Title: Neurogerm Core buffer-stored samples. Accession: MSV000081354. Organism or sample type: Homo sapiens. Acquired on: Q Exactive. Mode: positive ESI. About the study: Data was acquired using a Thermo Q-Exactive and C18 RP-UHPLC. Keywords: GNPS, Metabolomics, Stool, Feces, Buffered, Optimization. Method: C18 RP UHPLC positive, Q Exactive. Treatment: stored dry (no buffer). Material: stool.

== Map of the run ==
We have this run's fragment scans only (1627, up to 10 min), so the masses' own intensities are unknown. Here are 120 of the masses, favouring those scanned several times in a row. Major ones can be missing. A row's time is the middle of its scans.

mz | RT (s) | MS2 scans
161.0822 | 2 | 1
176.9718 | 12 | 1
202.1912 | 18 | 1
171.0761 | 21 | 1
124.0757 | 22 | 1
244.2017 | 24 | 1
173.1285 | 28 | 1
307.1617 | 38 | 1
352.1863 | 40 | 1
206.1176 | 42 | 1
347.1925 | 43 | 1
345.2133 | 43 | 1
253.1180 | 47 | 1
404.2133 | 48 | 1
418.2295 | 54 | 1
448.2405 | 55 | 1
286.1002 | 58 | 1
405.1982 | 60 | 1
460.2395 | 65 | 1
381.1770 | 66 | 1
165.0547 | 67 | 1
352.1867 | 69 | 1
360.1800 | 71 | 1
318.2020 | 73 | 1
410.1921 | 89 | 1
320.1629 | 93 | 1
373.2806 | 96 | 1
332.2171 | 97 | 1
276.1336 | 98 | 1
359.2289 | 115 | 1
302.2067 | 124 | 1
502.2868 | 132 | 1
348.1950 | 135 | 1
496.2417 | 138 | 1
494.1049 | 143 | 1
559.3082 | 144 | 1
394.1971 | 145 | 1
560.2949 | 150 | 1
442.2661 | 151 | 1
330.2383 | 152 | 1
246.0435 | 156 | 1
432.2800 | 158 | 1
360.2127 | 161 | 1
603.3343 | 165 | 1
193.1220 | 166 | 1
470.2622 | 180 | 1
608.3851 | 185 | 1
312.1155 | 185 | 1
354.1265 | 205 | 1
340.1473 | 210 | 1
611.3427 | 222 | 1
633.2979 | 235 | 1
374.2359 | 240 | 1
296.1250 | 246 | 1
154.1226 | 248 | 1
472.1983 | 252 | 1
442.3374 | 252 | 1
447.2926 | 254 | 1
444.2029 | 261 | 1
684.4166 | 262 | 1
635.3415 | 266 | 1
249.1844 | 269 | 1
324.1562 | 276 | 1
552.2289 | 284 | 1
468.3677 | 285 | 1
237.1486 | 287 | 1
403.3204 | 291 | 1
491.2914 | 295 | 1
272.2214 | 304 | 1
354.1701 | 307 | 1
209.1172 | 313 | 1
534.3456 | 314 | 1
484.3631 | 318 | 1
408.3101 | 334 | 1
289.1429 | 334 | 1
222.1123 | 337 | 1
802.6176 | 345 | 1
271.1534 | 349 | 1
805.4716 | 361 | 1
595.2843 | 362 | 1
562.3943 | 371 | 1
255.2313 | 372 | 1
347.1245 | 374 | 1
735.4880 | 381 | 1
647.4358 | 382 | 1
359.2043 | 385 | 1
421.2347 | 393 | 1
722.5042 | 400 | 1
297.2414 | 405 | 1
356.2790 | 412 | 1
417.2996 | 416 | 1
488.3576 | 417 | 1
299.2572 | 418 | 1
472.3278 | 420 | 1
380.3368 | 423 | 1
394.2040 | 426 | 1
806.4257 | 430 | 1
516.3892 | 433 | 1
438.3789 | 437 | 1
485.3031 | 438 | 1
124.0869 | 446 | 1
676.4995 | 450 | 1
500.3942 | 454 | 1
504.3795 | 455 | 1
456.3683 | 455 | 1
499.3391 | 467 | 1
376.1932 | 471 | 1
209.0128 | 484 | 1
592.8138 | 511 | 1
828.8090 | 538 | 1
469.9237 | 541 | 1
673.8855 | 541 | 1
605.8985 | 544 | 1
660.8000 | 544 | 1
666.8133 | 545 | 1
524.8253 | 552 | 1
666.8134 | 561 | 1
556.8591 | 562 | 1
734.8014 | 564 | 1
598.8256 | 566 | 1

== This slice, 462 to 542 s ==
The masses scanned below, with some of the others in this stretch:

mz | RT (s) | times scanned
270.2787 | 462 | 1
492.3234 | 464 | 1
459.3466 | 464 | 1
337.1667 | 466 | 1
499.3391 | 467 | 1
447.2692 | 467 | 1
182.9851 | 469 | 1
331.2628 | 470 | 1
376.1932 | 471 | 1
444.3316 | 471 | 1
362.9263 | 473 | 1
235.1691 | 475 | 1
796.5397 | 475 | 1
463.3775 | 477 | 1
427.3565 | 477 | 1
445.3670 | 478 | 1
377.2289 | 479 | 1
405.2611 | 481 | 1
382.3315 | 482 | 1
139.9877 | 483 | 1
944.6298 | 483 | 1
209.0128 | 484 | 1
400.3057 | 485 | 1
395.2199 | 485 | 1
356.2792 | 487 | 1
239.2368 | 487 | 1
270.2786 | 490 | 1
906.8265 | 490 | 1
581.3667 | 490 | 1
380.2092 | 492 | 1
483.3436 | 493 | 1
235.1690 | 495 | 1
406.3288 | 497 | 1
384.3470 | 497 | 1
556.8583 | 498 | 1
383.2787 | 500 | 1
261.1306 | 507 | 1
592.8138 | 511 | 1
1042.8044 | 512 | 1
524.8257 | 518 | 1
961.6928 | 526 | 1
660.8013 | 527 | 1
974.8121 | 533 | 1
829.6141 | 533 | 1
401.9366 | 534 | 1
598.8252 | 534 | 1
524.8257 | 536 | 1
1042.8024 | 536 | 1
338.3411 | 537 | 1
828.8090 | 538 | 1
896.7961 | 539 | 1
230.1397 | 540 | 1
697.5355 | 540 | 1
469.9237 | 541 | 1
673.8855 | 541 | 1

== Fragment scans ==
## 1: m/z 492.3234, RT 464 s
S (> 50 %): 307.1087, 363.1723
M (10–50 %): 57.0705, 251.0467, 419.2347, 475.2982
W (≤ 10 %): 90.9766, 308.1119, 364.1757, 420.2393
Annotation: [M+NH4]+ of C28H43O4P; best candidate, uncertain: bis(2,4-ditert-butylphenyl) hydrogen phosphate, CC(C)(C)c1ccc(OP(=O)(O)Oc2ccc(C(C)(C)C)cc2C(C)(C)C)c(C(C)(C)C)c1. (p = 0.64). Likely class: Organic phosphoric acids and derivatives.
Peak assignments: 475.2982: C28H44O4P+ (loss of NH3); 419.2347: C24H36O4P+ (loss of C4H11N); 363.1723: C20H28O4P+; 307.1087: C16H20O4P+; 251.0467: C12H12O4P+; 57.0705: C4H9+
Chance of each structure for C28H43O4P [M+NH4]+: 0.64 bis(2,4-ditert-butylphenyl) hydrogen phosphate, CC(C)(C)c1ccc(OP(=O)(O)Oc2ccc(C(C)(C)C)cc2C(C)(C)C)c(C(C)(C)C)c1; 0.04 bis(2,6-ditert-butylphenyl) hydrogen phosphate, CC(C)(C)c1cccc(C(C)(C)C)c1OP(=O)(O)Oc1c(C(C)(C)C)cccc1C(C)(C)C; 0.03 bis(3,5-ditert-butylphenyl) hydrogen phosphate, CC(C)(C)c1cc(OP(=O)(O)Oc2cc(C(C)(C)C)cc(C(C)(C)C)c2)cc(C(C)(C)C)c1; 0.29 none of these

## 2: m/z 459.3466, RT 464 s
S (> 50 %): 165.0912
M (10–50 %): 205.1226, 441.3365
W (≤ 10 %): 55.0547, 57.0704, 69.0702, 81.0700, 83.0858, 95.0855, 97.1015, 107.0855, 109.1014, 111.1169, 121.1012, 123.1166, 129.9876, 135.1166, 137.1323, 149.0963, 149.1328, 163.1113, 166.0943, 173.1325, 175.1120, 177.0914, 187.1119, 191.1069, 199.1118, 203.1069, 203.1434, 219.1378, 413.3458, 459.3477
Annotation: Ion formula C29H47O4+; adduct and structure open. (p = 1.00). Likely class: Prenol lipids.
Peak assignments: 459.3477: C29H47O4+ precursor; 441.3365: C29H45O3+ (loss of H2O); 205.1226: C13H17O2+; 203.1069: C13H15O2+; 199.1118: C14H15O+; 191.1069: C12H15O2+; 177.0914: C11H13O2+; 175.1120: C12H15O+; 165.0912: C10H13O2+; 163.1113: C11H15O+; 149.0963: C10H13O+; 109.1014: C8H13+; 97.1015: C7H13+; 95.0855: C7H11+; 83.0858: C6H11+; 81.0700: C6H9+; 69.0702: C5H9+

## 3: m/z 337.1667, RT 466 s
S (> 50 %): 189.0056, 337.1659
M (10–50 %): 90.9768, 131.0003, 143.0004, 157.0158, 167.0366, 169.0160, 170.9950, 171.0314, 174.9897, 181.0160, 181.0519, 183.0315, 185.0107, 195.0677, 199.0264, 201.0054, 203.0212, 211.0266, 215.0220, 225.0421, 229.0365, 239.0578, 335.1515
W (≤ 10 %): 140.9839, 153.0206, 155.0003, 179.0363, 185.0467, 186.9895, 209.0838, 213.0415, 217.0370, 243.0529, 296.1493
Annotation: Likely metal adduct ion. (p = 0.88)

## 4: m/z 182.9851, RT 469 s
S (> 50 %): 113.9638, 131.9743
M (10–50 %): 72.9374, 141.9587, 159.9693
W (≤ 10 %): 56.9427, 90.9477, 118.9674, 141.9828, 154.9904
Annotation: Likely inorganic or metal-containing ion. (p = 0.80)

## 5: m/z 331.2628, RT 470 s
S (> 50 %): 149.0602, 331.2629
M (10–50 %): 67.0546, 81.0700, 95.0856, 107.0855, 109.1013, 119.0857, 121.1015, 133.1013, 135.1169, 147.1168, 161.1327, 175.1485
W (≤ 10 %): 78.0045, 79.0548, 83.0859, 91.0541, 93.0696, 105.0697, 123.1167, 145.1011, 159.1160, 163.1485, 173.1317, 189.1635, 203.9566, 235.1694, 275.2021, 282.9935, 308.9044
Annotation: Ion formula C22H35O2+; adduct and structure open. (p = 1.00).
Peak assignments: 331.2629: C22H35O2+ precursor; 235.1694: C15H23O2+ (loss of C7H12); 189.1635: C14H21+; 175.1485: C13H19+; 173.1317: C13H17+; 163.1485: C12H19+; 161.1327: C12H17+; 159.1160: C12H15+; 149.0602: C9H9O2+; 147.1168: C11H15+; 145.1011: C11H13+; 135.1169: C10H15+; 133.1013: C10H13+; 123.1167: C9H15+; 121.1015: C9H13+; 119.0857: C9H11+; 109.1013: C8H13+; 107.0855: C8H11+; 105.0697: C8H9+; 95.0856: C7H11+; 93.0696: C7H9+; 91.0541: C7H7+; 83.0859: C6H11+; 81.0700: C6H9+; 79.0548: C6H7+; 67.0546: C5H7+

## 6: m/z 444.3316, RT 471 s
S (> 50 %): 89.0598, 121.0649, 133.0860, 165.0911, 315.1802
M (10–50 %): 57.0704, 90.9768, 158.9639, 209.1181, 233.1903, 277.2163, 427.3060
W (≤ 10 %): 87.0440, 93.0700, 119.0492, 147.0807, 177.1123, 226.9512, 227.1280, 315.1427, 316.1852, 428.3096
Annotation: [M+NH4]+ of C24H42O6, probably CC(C)(C)CC(C)(C)c1ccc(OCCOCCOCCOCCOCCO)cc1. (p = 0.76). Likely class: Benzene and substituted derivatives.
Peak assignments: 427.3060: C24H43O6+ (loss of NH3); 315.1802: C16H27O6+ (*c1ccc(OCCOCCOCCOCCOCCO)cc1); 233.1903: C16H25O+ (*CCOc1ccc(C(C)(C)CC(C)(C)C)cc1); 209.1181: C12H17O3+; 165.0911: C10H13O2+; 147.0807: C10H11O+; 121.0649: C8H9O+; 57.0704: C4H9+ (*C(C)(C)C)
Chance of each structure for C24H42O6 [M+NH4]+: 0.76 CC(C)(C)CC(C)(C)c1ccc(OCCOCCOCCOCCOCCO)cc1; 0.24 none of these

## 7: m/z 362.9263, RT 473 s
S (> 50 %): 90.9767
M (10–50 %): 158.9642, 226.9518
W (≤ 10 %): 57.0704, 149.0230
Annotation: Likely salt cluster ion. (p = 0.94)

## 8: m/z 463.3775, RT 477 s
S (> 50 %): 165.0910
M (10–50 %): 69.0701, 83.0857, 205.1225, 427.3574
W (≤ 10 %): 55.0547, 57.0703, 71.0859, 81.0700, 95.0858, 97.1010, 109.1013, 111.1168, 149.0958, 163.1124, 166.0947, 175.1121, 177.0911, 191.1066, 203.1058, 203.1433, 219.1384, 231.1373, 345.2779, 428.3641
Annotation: [M+H]+ of C29H50O4; a weak lead is Cc1c(C)c2c(c(C)c1O)CCC(C)(CCCC(C)CCCC(C)(O)CCCC(C)(C)O)O2 or something close to it. (p = 0.51). Likely class: Prenol lipids.
Peak assignments: 427.3574: C29H47O2+ (loss of 2 H2O); 205.1225: C13H17O2+; 203.1058: C13H15O2+; 191.1066: C12H15O2+; 177.0911: C11H13O2+; 165.0910: C10H13O2+; 163.1124: C11H15O+; 149.0958: C10H13O+; 111.1168: C8H15+; 97.1010: C7H13+; 95.0858: C7H11+; 83.0857: C6H11+; 81.0700: C6H9+; 69.0701: C5H9+; 57.0703: C4H9+
Chance of each structure for C29H50O4 [M+H]+: 0.15 Cc1c(C)c2c(c(C)c1O)CCC(C)(CCCC(C)CCCC(C)(O)CCCC(C)(C)O)O2; 0.05 Cc1c(C)c2c(c(C)c1O)CCC(C)(CCCC(C)CC(O)CC(C)CCCC(C)(C)O)O2; 0.80 none of these

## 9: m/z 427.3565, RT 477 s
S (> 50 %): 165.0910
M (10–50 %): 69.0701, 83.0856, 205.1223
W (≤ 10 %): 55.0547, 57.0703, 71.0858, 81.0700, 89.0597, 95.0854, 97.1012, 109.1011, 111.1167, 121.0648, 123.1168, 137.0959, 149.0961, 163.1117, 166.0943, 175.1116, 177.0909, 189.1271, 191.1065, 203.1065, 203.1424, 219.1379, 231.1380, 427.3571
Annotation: Elutes with scan 8, and together they fit one molecule, C29H50O4, as [M+H]+ there and [M+H-2H2O]+ here. That would make the ion C29H47O2+.
Peak assignments: 427.3571: C29H47O2+ precursor; 205.1223: C13H17O2+; 203.1065: C13H15O2+; 191.1065: C12H15O2+; 177.0909: C11H13O2+; 165.0910: C10H13O2+; 163.1117: C11H15O+; 149.0961: C10H13O+; 97.1012: C7H13+; 95.0854: C7H11+; 83.0856: C6H11+; 81.0700: C6H9+; 69.0701: C5H9+; 57.0703: C4H9+; 55.0547: C4H7+

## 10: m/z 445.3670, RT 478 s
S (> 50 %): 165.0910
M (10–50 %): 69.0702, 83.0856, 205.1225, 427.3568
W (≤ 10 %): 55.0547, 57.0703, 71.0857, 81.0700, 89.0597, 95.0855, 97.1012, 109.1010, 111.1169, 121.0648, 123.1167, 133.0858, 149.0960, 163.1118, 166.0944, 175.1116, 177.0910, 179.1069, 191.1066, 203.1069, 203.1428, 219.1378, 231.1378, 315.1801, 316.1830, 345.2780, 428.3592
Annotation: Ion formula C29H49O3+; adduct and structure open. (p = 1.00). Likely class: Prenol lipids.
Peak assignments: 427.3568: C29H47O2+ (loss of H2O); 231.1378: C15H19O2+; 205.1225: C13H17O2+; 203.1069: C13H15O2+; 191.1066: C12H15O2+; 177.0910: C11H13O2+; 165.0910: C10H13O2+; 163.1118: C11H15O+; 149.0960: C10H13O+; 121.0648: C8H9O+; 111.1169: C8H15+; 97.1012: C7H13+; 95.0855: C7H11+; 83.0856: C6H11+; 81.0700: C6H9+; 69.0702: C5H9+; 57.0703: C4H9+; 55.0547: C4H7+

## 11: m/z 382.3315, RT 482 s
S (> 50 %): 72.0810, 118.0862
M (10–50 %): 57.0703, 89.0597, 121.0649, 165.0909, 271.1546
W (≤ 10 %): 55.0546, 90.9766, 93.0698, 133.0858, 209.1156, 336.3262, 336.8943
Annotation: A weak lead: FA 18:1 amide of valine, C23H43NO3, [M+H]+. (p = 0.57).
Peak assignments: 165.0909: C10H13O2+; 121.0649: C8H9O+; 118.0862: C5H12NO2+; 72.0810: C4H10N+; 57.0703: C4H9+

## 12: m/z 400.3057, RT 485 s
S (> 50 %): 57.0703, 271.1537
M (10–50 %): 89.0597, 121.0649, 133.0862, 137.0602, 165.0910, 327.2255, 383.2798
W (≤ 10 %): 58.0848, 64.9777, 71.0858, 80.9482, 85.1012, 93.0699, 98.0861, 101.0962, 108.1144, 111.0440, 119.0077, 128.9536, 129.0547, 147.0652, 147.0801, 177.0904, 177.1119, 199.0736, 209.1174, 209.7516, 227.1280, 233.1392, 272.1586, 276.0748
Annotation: Ion C22H42NO5+, likely [M+NH4]+ of C22H38O5; structure open. (p = 0.96). Likely class: Benzene and substituted derivatives.
Peak assignments: 383.2798: C22H39O5+ (loss of NH3); 271.1537: C14H23O5+; 209.1174: C12H17O3+; 165.0910: C10H13O2+; 137.0602: C8H9O2+; 121.0649: C8H9O+; 111.0440: C6H7O2+; 101.0962: C6H13O+; 71.0858: C5H11+; 57.0703: C4H9+
Chance of each structure for C22H38O5 [M+NH4]+: 0.32 Triton X-45(n=4), CC(C)(C)CC(C)(C)c1ccc(OCCOCCOCCOCCO)cc1; 0.68 none of these

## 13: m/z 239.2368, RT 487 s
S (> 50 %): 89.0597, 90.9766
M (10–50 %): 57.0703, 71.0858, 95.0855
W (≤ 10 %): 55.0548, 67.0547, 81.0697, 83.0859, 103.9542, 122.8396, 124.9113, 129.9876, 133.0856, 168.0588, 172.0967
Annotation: Ion formula probably C16H31O+. Much of the strong signal is not assigned to this ion.

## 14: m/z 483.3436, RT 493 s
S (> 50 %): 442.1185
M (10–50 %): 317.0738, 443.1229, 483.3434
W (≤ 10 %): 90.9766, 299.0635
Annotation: Ion formula probably C29H48NaO4+. This ion alone may not settle the call. Much of the strong signal is not assigned to this ion.

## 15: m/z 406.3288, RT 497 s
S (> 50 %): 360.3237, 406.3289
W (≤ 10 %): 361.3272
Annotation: Ion formula C23H45NNaO3+; adduct and structure open. (p = 0.92).
Peak assignments: 406.3289: C23H45NNaO3+ precursor; 360.3237: C22H43NNaO+ (loss of CH2O2)
Chance of each structure for C23H45NO3 [M+Na]+: 0.26 Serinolamide A, CCCCCCCCCCCCCC=CCCC(=O)N(C)C(CO)COC; 0.04 11-(dodecanoylamino)undecanoic acid, CCCCCCCCCCCC(=O)NCCCCCCCCCCC(=O)O; 0.70 none of these

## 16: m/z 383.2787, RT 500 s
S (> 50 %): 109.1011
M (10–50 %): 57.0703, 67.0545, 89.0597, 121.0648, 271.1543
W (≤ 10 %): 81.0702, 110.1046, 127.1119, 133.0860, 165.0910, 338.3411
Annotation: Ion C22H39O5+, likely [M+H]+ of C22H38O5; structure open. (p = 0.91).
Peak assignments: 271.1543: C14H23O5+; 165.0910: C10H13O2+; 127.1119: C8H15O+; 121.0648: C8H9O+; 109.1011: C8H13+; 81.0702: C6H9+; 67.0545: C5H7+; 57.0703: C4H9+
Chance of each structure for C22H38O5 [M+H]+: 0.45 Triton X-45(n=4), CC(C)(C)CC(C)(C)c1ccc(OCCOCCOCCOCCO)cc1; 0.55 none of these

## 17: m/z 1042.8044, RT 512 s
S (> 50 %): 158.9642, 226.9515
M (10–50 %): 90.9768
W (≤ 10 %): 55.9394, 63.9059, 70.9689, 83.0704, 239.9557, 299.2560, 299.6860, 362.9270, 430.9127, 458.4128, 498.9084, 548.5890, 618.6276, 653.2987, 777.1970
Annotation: Likely salt cluster ion. (p = 0.90)

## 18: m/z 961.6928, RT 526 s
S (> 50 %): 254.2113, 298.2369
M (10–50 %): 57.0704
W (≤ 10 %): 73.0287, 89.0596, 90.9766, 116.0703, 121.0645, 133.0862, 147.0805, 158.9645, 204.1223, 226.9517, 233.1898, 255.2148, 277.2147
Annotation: Small ions: 89.0596 C4H9O2+, 73.0287 C3H5O2+, 57.0704 C4H9+.

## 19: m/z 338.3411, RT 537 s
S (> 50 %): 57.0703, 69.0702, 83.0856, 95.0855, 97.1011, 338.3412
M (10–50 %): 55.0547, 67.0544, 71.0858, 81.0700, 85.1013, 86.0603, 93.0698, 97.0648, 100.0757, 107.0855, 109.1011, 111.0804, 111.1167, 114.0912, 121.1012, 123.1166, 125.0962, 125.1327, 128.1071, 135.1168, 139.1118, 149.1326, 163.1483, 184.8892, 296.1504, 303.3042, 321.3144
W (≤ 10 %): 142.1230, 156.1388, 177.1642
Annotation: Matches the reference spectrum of FA 22:1 amide: C22H43NO, ion [M+H]+. Compound class: fatty acid amide.
Peak assignments: 338.3412: C22H44NO+ precursor; 321.3144: C22H41O+ (loss of NH3); 303.3042: C22H39+ (loss of H2O + NH3); 177.1642: C13H21+; 163.1483: C12H19+; 156.1388: C9H18NO+; 149.1326: C11H17+; 142.1230: C8H16NO+; 139.1118: C9H15O+; 135.1168: C10H15+; 128.1071: C7H14NO+; 125.1327: C9H17+; 125.0962: C8H13O+; 123.1166: C9H15+; 121.1012: C9H13+; 114.0912: C6H12NO+; 111.1167: C8H15+; 111.0804: C7H11O+; 109.1011: C8H13+; 107.0855: C8H11+; 100.0757: C5H10NO+; 97.1011: C7H13+; 97.0648: C6H9O+; 95.0855: C7H11+; 93.0698: C7H9+; 86.0603: C4H8NO+; 85.1013: C6H13+; 83.0856: C6H11+; 81.0700: C6H9+; 71.0858: C5H11+; 69.0702: C5H9+; 67.0544: C5H7+; 57.0703: C4H9+; 55.0547: C4H7+

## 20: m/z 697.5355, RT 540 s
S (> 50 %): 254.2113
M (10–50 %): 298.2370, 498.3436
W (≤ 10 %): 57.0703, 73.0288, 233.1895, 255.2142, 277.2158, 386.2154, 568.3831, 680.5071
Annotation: Level 4: C39H69NO8 | [M+NH4]+.
Peak assignments: 680.5071: C39H70NO8+ (loss of NH3); 498.3436: C27H48NO7+; 298.2370: C17H32NO3+; 254.2113: C15H28NO2+; 57.0703: C4H9+

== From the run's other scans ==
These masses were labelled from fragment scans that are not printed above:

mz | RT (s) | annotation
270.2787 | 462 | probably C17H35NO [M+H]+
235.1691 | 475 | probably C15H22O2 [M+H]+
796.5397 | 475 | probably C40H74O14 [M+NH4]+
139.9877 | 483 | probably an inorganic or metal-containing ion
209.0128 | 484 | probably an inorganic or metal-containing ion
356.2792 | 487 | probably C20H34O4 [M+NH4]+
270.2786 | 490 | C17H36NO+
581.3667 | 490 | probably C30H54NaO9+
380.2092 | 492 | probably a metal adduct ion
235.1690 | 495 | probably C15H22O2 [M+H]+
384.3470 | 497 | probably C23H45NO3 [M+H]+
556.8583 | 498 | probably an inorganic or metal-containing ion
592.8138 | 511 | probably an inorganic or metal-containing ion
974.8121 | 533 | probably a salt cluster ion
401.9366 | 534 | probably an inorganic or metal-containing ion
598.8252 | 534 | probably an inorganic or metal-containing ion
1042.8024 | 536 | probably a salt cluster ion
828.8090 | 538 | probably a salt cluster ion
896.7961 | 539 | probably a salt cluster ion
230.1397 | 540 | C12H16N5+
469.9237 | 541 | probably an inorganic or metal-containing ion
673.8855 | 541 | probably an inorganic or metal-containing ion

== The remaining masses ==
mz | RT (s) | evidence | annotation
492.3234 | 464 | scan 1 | tentatively bis(2,4-ditert-butylphenyl) hydrogen phosphate, C28H43O4P [M+NH4]+, usually a lab contaminant
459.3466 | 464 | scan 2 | C29H47O4+
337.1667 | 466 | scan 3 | probably a metal adduct ion
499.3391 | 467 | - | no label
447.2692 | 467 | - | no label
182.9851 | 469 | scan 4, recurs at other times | probably an inorganic or metal-containing ion (perhaps background, or a peak's tail)
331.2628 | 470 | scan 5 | C22H35O2+
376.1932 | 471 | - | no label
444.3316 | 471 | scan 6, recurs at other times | likely CC(C)(C)CC(C)(C)c1ccc(OCCOCCOCCOCCOCCO)cc1, C24H42O6 [M+NH4]+, usually a lab contaminant (perhaps background, or a peak's tail)
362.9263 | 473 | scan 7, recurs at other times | probably a salt cluster ion (perhaps background, or a peak's tail)
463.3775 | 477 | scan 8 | tentatively Cc1c(C)c2c(c(C)c1O)CCC(C)(CCCC(C)CCCC(C)(O)CCCC(C)(C)O)O2 or an isomer, C29H50O4 [M+H]+
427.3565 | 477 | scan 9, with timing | probably [M+H-2H2O]+ of the molecule that gives 463.3775 (C29H50O4)
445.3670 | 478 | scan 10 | C29H49O3+
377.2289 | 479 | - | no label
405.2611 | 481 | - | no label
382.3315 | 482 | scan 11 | tentatively FA 18:1 amide of valine, C23H43NO3 [M+H]+
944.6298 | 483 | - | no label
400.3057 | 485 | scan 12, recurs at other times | probably C22H38O5 [M+NH4]+ (perhaps background, or a peak's tail)
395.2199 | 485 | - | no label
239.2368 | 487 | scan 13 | tentatively C16H31O+ (the spectrum may be mixed)
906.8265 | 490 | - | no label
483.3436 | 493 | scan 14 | tentatively C29H48NaO4+ (the spectrum may be mixed)
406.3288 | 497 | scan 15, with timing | probably [M+Na]+ of the molecule that gives 384.3470 (C23H45NO3)
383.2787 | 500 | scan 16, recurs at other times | probably C22H38O5 [M+H]+ (perhaps background, or a peak's tail)
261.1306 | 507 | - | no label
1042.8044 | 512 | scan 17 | probably a salt cluster ion
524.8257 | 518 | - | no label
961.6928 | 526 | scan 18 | no label
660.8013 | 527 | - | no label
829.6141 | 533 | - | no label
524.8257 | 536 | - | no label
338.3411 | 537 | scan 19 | putatively FA 22:1 amide, C22H43NO [M+H]+, usually a lab contaminant
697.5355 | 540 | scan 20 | probably C39H69NO8 [M+NH4]+

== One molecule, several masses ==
- At 477 s, 2 masses probably come from one molecule, tentatively Cc1c(C)c2c(c(C)c1O)CCC(C)(CCCC(C)CCCC(C)(O)CCCC(C)(C)O)O2 or an isomer (C29H50O4): 463.3775 [M+H]+ and 427.3565 [M+H-2H2O]+.
- At 497 s, 2 masses probably come from one molecule, C23H45NO3: 384.3470 [M+H]+ and 406.3288 [M+Na]+.